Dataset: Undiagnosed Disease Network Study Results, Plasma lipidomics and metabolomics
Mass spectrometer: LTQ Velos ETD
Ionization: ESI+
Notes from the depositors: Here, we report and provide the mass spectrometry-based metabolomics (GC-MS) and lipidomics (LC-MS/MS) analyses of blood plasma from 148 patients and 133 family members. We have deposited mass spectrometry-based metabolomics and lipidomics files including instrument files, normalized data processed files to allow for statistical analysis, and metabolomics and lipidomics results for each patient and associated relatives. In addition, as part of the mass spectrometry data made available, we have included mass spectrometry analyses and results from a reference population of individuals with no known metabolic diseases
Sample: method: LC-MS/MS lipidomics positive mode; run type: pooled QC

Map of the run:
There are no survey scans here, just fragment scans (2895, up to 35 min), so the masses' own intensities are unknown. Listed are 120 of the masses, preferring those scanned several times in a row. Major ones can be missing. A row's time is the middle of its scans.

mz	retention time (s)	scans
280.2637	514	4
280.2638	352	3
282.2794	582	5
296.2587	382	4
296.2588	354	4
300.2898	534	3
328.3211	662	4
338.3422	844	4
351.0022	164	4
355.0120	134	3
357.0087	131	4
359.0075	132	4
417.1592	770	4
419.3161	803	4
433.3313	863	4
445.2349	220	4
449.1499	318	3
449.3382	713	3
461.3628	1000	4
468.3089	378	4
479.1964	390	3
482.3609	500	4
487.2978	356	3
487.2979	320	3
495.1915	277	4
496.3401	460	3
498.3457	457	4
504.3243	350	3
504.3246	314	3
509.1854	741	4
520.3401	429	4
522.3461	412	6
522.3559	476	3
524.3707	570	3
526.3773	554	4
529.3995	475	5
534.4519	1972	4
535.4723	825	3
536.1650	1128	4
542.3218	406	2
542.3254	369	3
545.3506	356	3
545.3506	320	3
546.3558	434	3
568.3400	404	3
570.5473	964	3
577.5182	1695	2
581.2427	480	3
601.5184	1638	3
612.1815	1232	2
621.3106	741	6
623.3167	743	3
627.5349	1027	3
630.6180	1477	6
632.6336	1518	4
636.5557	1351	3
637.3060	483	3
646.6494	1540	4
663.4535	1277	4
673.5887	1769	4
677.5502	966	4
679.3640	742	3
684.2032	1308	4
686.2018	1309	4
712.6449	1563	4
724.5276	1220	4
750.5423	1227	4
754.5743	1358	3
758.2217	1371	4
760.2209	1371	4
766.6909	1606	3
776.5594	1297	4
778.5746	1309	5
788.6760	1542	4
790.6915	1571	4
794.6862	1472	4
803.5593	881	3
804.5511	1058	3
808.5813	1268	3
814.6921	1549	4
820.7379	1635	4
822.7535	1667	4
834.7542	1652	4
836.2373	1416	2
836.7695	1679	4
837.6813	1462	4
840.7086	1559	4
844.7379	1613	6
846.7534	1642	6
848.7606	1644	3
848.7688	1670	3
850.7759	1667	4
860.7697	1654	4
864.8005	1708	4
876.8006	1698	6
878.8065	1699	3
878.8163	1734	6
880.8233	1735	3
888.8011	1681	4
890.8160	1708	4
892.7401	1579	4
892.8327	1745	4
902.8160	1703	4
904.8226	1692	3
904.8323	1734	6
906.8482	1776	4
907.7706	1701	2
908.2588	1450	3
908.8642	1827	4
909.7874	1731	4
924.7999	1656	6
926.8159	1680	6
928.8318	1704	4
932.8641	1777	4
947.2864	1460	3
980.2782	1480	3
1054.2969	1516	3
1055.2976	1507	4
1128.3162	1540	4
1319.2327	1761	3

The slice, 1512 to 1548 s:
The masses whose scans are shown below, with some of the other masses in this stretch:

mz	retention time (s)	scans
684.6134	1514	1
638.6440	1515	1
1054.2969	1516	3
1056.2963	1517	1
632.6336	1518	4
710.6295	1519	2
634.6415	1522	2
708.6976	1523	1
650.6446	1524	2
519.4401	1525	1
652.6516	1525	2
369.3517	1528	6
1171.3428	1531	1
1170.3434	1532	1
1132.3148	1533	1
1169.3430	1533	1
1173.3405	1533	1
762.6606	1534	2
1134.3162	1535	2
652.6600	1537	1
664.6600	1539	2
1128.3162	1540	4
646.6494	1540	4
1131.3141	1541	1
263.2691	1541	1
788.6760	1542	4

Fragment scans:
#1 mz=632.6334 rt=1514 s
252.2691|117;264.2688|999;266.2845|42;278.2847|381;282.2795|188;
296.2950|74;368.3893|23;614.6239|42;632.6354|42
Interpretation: ceramide; Cer 42:1;O2; C42H83NO3; [M+H-H2O]+.
Peak assignments:
m/z 252.2691 C17H34N+
m/z 264.2688 C18H34N+
m/z 266.2845 C18H36N+
m/z 278.2847 C19H36N+
m/z 282.2795 C18H36NO+
m/z 296.2950 C19H38NO+
m/z 614.6239 C42H80NO+ loss of H2O
m/z 632.6354 C42H82NO2+ precursor

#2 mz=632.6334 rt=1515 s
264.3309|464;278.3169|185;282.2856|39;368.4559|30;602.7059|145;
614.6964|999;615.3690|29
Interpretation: Tentative composition C42H82NO2+. A better scan would help confirm this. Some main peaks are unassigned, so the spectrum may be mixed.

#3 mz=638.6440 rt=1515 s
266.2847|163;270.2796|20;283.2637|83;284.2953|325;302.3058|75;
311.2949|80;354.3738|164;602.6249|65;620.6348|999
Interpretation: Probably Cer 41:0;O2, C41H83NO3, as [M+H]+.
Peak assignments:
m/z 266.2847 C18H36N+
m/z 283.2637 C18H35O2+
m/z 284.2953 C18H38NO+
m/z 302.3058 C18H40NO2+
m/z 311.2949 C20H39O2+
m/z 354.3738 C23H48NO+
m/z 602.6249 C41H80NO+ loss of 2 H2O
m/z 620.6348 C41H82NO2+ loss of H2O

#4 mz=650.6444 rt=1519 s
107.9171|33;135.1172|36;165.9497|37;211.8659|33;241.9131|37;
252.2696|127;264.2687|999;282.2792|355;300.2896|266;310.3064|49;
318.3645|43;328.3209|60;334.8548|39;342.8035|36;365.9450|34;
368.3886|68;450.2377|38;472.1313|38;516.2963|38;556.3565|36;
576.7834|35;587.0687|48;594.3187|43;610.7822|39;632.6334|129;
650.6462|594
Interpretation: ceramide; Cer 18:1;O2/24:0; C42H83NO3; [M+H]+.
Peak assignments:
m/z 252.2696 C17H34N+
m/z 264.2687 C18H34N+
m/z 282.2792 C18H36NO+
m/z 300.2896 C18H38NO2+
m/z 328.3209 C20H42NO2+
m/z 368.3886 C24H50NO+
m/z 632.6334 C42H82NO2+ loss of H2O
m/z 650.6462 C42H84NO3+ precursor

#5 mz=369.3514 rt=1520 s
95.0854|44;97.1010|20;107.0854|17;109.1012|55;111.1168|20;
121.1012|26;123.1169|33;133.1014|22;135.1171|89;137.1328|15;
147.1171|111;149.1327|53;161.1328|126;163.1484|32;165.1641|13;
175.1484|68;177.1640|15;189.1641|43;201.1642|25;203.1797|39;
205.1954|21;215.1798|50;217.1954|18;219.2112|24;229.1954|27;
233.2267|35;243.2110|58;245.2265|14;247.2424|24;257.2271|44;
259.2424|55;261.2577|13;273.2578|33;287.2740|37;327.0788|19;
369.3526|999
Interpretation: Ion formula C27H45+; adduct and structure open. Class: Steroids and steroid derivatives.
Peak assignments:
m/z 95.0854 C7H11+
m/z 97.1010 C7H13+
m/z 107.0854 C8H11+
m/z 109.1012 C8H13+
m/z 111.1168 C8H15+
m/z 121.1012 C9H13+
m/z 123.1169 C9H15+
m/z 133.1014 C10H13+
m/z 135.1171 C10H15+
m/z 137.1328 C10H17+
m/z 147.1171 C11H15+
m/z 149.1327 C11H17+
m/z 161.1328 C12H17+
m/z 163.1484 C12H19+
m/z 165.1641 C12H21+
m/z 175.1484 C13H19+ loss of C14H26
m/z 177.1640 C13H21+ loss of C14H24
m/z 189.1641 C14H21+ loss of C13H24
m/z 201.1642 C15H21+ loss of C12H24
m/z 203.1797 C15H23+ loss of C12H22
m/z 205.1954 C15H25+ loss of C12H20
m/z 215.1798 C16H23+ loss of C11H22
m/z 217.1954 C16H25+ loss of C11H20
m/z 219.2112 C16H27+ loss of C11H18
m/z 229.1954 C17H25+ loss of C10H20
m/z 233.2267 C17H29+ loss of C10H16
m/z 243.2110 C18H27+ loss of C9H18
m/z 245.2265 C18H29+ loss of C9H16
m/z 247.2424 C18H31+ loss of C9H14
m/z 257.2271 C19H29+ loss of C8H16
m/z 259.2424 C19H31+ loss of C8H14
m/z 261.2577 C19H33+ loss of C8H12
m/z 273.2578 C20H33+ loss of C7H12
m/z 287.2740 C21H35+ loss of C6H10
m/z 369.3526 C27H45+ precursor

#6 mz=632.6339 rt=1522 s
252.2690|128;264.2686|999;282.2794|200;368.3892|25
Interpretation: The fragments point to ceramide: Cer 18:1;O2/24:0, C42H83NO3, [M+H-H2O]+.
Peak assignments:
m/z 252.2690 C17H34N+
m/z 264.2686 C18H34N+
m/z 282.2794 C18H36NO+

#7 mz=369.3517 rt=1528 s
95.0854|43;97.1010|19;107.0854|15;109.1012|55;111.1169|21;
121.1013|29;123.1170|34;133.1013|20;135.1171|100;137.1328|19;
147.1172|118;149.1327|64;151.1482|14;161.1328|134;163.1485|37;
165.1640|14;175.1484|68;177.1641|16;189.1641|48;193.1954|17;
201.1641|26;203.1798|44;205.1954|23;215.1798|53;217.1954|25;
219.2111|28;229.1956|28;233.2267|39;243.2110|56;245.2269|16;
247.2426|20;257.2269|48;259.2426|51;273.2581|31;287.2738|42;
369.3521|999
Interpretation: Ion formula C27H45+; adduct and structure open. Class: Steroids and steroid derivatives.
Peak assignments:
m/z 95.0854 C7H11+
m/z 97.1010 C7H13+
m/z 107.0854 C8H11+
m/z 109.1012 C8H13+
m/z 111.1169 C8H15+
m/z 121.1013 C9H13+
m/z 123.1170 C9H15+
m/z 133.1013 C10H13+
m/z 135.1171 C10H15+
m/z 137.1328 C10H17+
m/z 147.1172 C11H15+
m/z 149.1327 C11H17+
m/z 151.1482 C11H19+
m/z 161.1328 C12H17+
m/z 163.1485 C12H19+
m/z 165.1640 C12H21+
m/z 175.1484 C13H19+ loss of C14H26
m/z 177.1641 C13H21+ loss of C14H24
m/z 189.1641 C14H21+ loss of C13H24
m/z 193.1954 C14H25+ loss of C13H20
m/z 201.1641 C15H21+ loss of C12H24
m/z 203.1798 C15H23+ loss of C12H22
m/z 205.1954 C15H25+ loss of C12H20
m/z 215.1798 C16H23+ loss of C11H22
m/z 217.1954 C16H25+ loss of C11H20
m/z 219.2111 C16H27+ loss of C11H18
m/z 229.1956 C17H25+ loss of C10H20
m/z 233.2267 C17H29+ loss of C10H16
m/z 243.2110 C18H27+ loss of C9H18
m/z 245.2269 C18H29+ loss of C9H16
m/z 247.2426 C18H31+ loss of C9H14
m/z 257.2269 C19H29+ loss of C8H16
m/z 259.2426 C19H31+ loss of C8H14
m/z 273.2581 C20H33+ loss of C7H12
m/z 287.2738 C21H35+ loss of C6H10
m/z 369.3521 C27H45+ precursor

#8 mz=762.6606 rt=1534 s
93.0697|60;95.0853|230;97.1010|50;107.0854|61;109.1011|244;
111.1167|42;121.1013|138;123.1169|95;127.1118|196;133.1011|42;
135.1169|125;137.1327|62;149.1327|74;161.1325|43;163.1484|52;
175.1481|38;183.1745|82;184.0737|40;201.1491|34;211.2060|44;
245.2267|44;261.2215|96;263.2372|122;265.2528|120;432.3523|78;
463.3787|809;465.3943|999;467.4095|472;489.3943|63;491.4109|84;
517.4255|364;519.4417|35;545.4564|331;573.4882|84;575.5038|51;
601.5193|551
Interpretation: triacylglycerol; TG 44:3; C47H84O6; [M+NH4]+.
Peak assignments:
m/z 93.0697 C7H9+
m/z 95.0853 C7H11+
m/z 97.1010 C7H13+
m/z 107.0854 C8H11+
m/z 109.1011 C8H13+
m/z 111.1167 C8H15+
m/z 121.1013 C9H13+
m/z 123.1169 C9H15+
m/z 127.1118 C8H15O+
m/z 133.1011 C10H13+
m/z 135.1169 C10H15+
m/z 137.1327 C10H17+
m/z 149.1327 C11H17+
m/z 161.1325 C12H17+
m/z 163.1484 C12H19+
m/z 183.1745 C12H23O+
m/z 211.2060 C14H27O+
m/z 245.2267 C18H29+
m/z 261.2215 C18H29O+
m/z 263.2372 C18H31O+
m/z 265.2528 C18H33O+
m/z 463.3787 C29H51O4+
m/z 465.3943 C29H53O4+
m/z 467.4095 C29H55O4+
m/z 489.3943 C31H53O4+
m/z 491.4109 C31H55O4+
m/z 517.4255 C33H57O4+
m/z 545.4564 C35H61O4+
m/z 573.4882 C37H65O4+ loss of C10H23NO2
m/z 575.5038 C37H67O4+ loss of C10H21NO2
m/z 601.5193 C39H69O4+ loss of C8H19NO2

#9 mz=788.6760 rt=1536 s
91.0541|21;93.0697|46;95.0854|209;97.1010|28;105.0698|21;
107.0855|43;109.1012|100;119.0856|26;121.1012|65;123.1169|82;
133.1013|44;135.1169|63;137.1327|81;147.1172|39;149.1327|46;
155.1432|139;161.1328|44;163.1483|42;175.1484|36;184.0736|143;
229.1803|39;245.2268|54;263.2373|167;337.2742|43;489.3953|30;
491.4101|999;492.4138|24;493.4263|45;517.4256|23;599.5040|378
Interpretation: [M+NH4]+ of TG 46:4, C49H86O6 (rule-based lipid annotation). Only the total of carbons and double bonds is known.
Peak assignments:
m/z 93.0697 C7H9+
m/z 95.0854 C7H11+
m/z 107.0855 C8H11+
m/z 109.1012 C8H13+
m/z 121.1012 C9H13+
m/z 123.1169 C9H15+
m/z 133.1013 C10H13+
m/z 135.1169 C10H15+
m/z 137.1327 C10H17+
m/z 149.1327 C11H17+
m/z 155.1432 C10H19O+
m/z 161.1328 C12H17+
m/z 163.1483 C12H19+
m/z 245.2268 C18H29+
m/z 263.2373 C18H31O+
m/z 337.2742 C21H37O3+
m/z 491.4101 C31H55O4+
m/z 493.4263 C31H57O4+
m/z 599.5040 C39H67O4+ loss of C10H23NO2

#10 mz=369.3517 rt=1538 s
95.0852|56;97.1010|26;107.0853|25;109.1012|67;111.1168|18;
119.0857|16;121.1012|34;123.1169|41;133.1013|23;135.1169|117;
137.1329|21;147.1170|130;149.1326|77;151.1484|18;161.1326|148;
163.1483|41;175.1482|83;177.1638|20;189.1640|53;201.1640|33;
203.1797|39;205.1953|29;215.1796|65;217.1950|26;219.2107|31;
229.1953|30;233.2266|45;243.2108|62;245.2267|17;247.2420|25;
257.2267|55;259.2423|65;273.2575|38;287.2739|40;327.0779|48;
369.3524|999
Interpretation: Ion formula C27H45+; adduct and structure open. Class: Steroids and steroid derivatives.
Peak assignments:
m/z 95.0852 C7H11+
m/z 97.1010 C7H13+
m/z 107.0853 C8H11+
m/z 109.1012 C8H13+
m/z 111.1168 C8H15+
m/z 119.0857 C9H11+
m/z 121.1012 C9H13+
m/z 123.1169 C9H15+
m/z 133.1013 C10H13+
m/z 135.1169 C10H15+
m/z 137.1329 C10H17+
m/z 147.1170 C11H15+
m/z 149.1326 C11H17+
m/z 151.1484 C11H19+
m/z 161.1326 C12H17+
m/z 163.1483 C12H19+
m/z 175.1482 C13H19+ loss of C14H26
m/z 177.1638 C13H21+ loss of C14H24
m/z 189.1640 C14H21+ loss of C13H24
m/z 201.1640 C15H21+ loss of C12H24
m/z 203.1797 C15H23+ loss of C12H22
m/z 205.1953 C15H25+ loss of C12H20
m/z 215.1796 C16H23+ loss of C11H22
m/z 217.1950 C16H25+ loss of C11H20
m/z 219.2107 C16H27+ loss of C11H18
m/z 229.1953 C17H25+ loss of C10H20
m/z 233.2266 C17H29+ loss of C10H16
m/z 243.2108 C18H27+ loss of C9H18
m/z 245.2267 C18H29+ loss of C9H16
m/z 247.2420 C18H31+ loss of C9H14
m/z 257.2267 C19H29+ loss of C8H16
m/z 259.2423 C19H31+ loss of C8H14
m/z 273.2575 C20H33+ loss of C7H12
m/z 287.2739 C21H35+ loss of C6H10
m/z 369.3524 C27H45+ precursor

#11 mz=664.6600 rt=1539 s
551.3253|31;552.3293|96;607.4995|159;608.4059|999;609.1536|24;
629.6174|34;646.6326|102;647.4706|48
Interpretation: Ion formula C43H86NO3+; adduct and structure open. A better scan would help confirm this. Some main peaks are unassigned, so the spectrum may be mixed.

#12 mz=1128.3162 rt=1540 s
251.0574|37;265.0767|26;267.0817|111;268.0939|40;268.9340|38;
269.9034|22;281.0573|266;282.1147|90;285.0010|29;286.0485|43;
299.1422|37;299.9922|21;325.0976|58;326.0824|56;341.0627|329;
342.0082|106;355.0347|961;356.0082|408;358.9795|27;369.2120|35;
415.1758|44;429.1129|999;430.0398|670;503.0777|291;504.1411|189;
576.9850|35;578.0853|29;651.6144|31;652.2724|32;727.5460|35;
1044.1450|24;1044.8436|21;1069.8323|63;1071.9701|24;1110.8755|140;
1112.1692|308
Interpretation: Likely siloxane background ion. A better scan would help confirm this.

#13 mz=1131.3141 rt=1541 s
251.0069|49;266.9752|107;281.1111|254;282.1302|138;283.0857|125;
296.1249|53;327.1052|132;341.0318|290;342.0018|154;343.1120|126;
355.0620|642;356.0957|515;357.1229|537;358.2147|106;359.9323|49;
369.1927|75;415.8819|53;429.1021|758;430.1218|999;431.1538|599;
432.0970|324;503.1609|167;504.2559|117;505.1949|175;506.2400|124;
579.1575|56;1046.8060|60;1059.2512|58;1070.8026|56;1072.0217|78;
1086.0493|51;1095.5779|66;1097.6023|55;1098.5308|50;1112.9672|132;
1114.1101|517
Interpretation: Tentative composition C50H60NaO28+.
Peak assignments:
m/z 327.1052 C13H20NaO8+
m/z 341.0318 C8H14NaO13+
m/z 343.1120 C26H15O+
m/z 358.2147 C22H30O4+•
m/z 369.1927 C19H29O7+

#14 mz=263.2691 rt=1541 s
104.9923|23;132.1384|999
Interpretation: Tentative composition C14H35N2O2+.
Peak assignments:
m/z 132.1384 C7H18NO+ loss of C7H17NO

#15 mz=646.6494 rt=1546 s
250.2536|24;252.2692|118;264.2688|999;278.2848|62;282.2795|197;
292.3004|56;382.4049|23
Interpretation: Level 3: Cer 18:1;O2/25:0 | C43H85NO3 | [M+H-H2O]+. Double-bond positions are not determined.
Peak assignments:
m/z 252.2692 C17H34N+
m/z 264.2688 C18H34N+
m/z 278.2848 C19H36N+
m/z 282.2795 C18H36NO+
m/z 292.3004 C20H38N+

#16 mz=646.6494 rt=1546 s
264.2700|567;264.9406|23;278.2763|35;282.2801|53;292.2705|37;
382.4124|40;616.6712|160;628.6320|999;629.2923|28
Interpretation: Lipid: Cer 18:1;O2/25:0 (C43H85NO3, [M+H-H2O]+). Double-bond positions are not determined.
Peak assignments:
m/z 264.2700 C18H34N+
m/z 282.2801 C18H36NO+

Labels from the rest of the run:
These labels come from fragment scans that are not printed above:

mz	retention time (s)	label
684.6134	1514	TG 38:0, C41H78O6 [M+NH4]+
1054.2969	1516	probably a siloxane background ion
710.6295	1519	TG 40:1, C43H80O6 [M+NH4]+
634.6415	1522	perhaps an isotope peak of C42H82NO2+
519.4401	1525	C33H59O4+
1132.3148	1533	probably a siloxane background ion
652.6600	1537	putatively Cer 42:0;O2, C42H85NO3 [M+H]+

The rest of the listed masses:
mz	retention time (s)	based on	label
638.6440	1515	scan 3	likely Cer 41:0;O2, C41H83NO3 [M+H]+
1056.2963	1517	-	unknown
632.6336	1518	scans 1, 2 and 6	Cer 42:1;O2, C42H83NO3 [M+H-H2O]+
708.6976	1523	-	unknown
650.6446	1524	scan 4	Cer 18:1;O2/24:0, C42H83NO3 [M+H]+
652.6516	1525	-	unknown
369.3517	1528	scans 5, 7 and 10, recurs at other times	C27H45+ (perhaps background, or a peak's tail)
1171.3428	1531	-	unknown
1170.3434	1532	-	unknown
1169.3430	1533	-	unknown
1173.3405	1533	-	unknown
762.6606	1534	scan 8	TG 44:3, C47H84O6 [M+NH4]+
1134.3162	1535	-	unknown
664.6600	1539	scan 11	probably C43H86NO3+ (the spectrum may be mixed)
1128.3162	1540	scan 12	probably a siloxane background ion
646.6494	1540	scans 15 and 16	Cer 18:1;O2/25:0, C43H85NO3 [M+H-H2O]+
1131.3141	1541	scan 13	tentatively C50H60NaO28+
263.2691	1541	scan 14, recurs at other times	tentatively C14H35N2O2+ (perhaps background, or a peak's tail)
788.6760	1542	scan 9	TG 46:4, C49H86O6 [M+NH4]+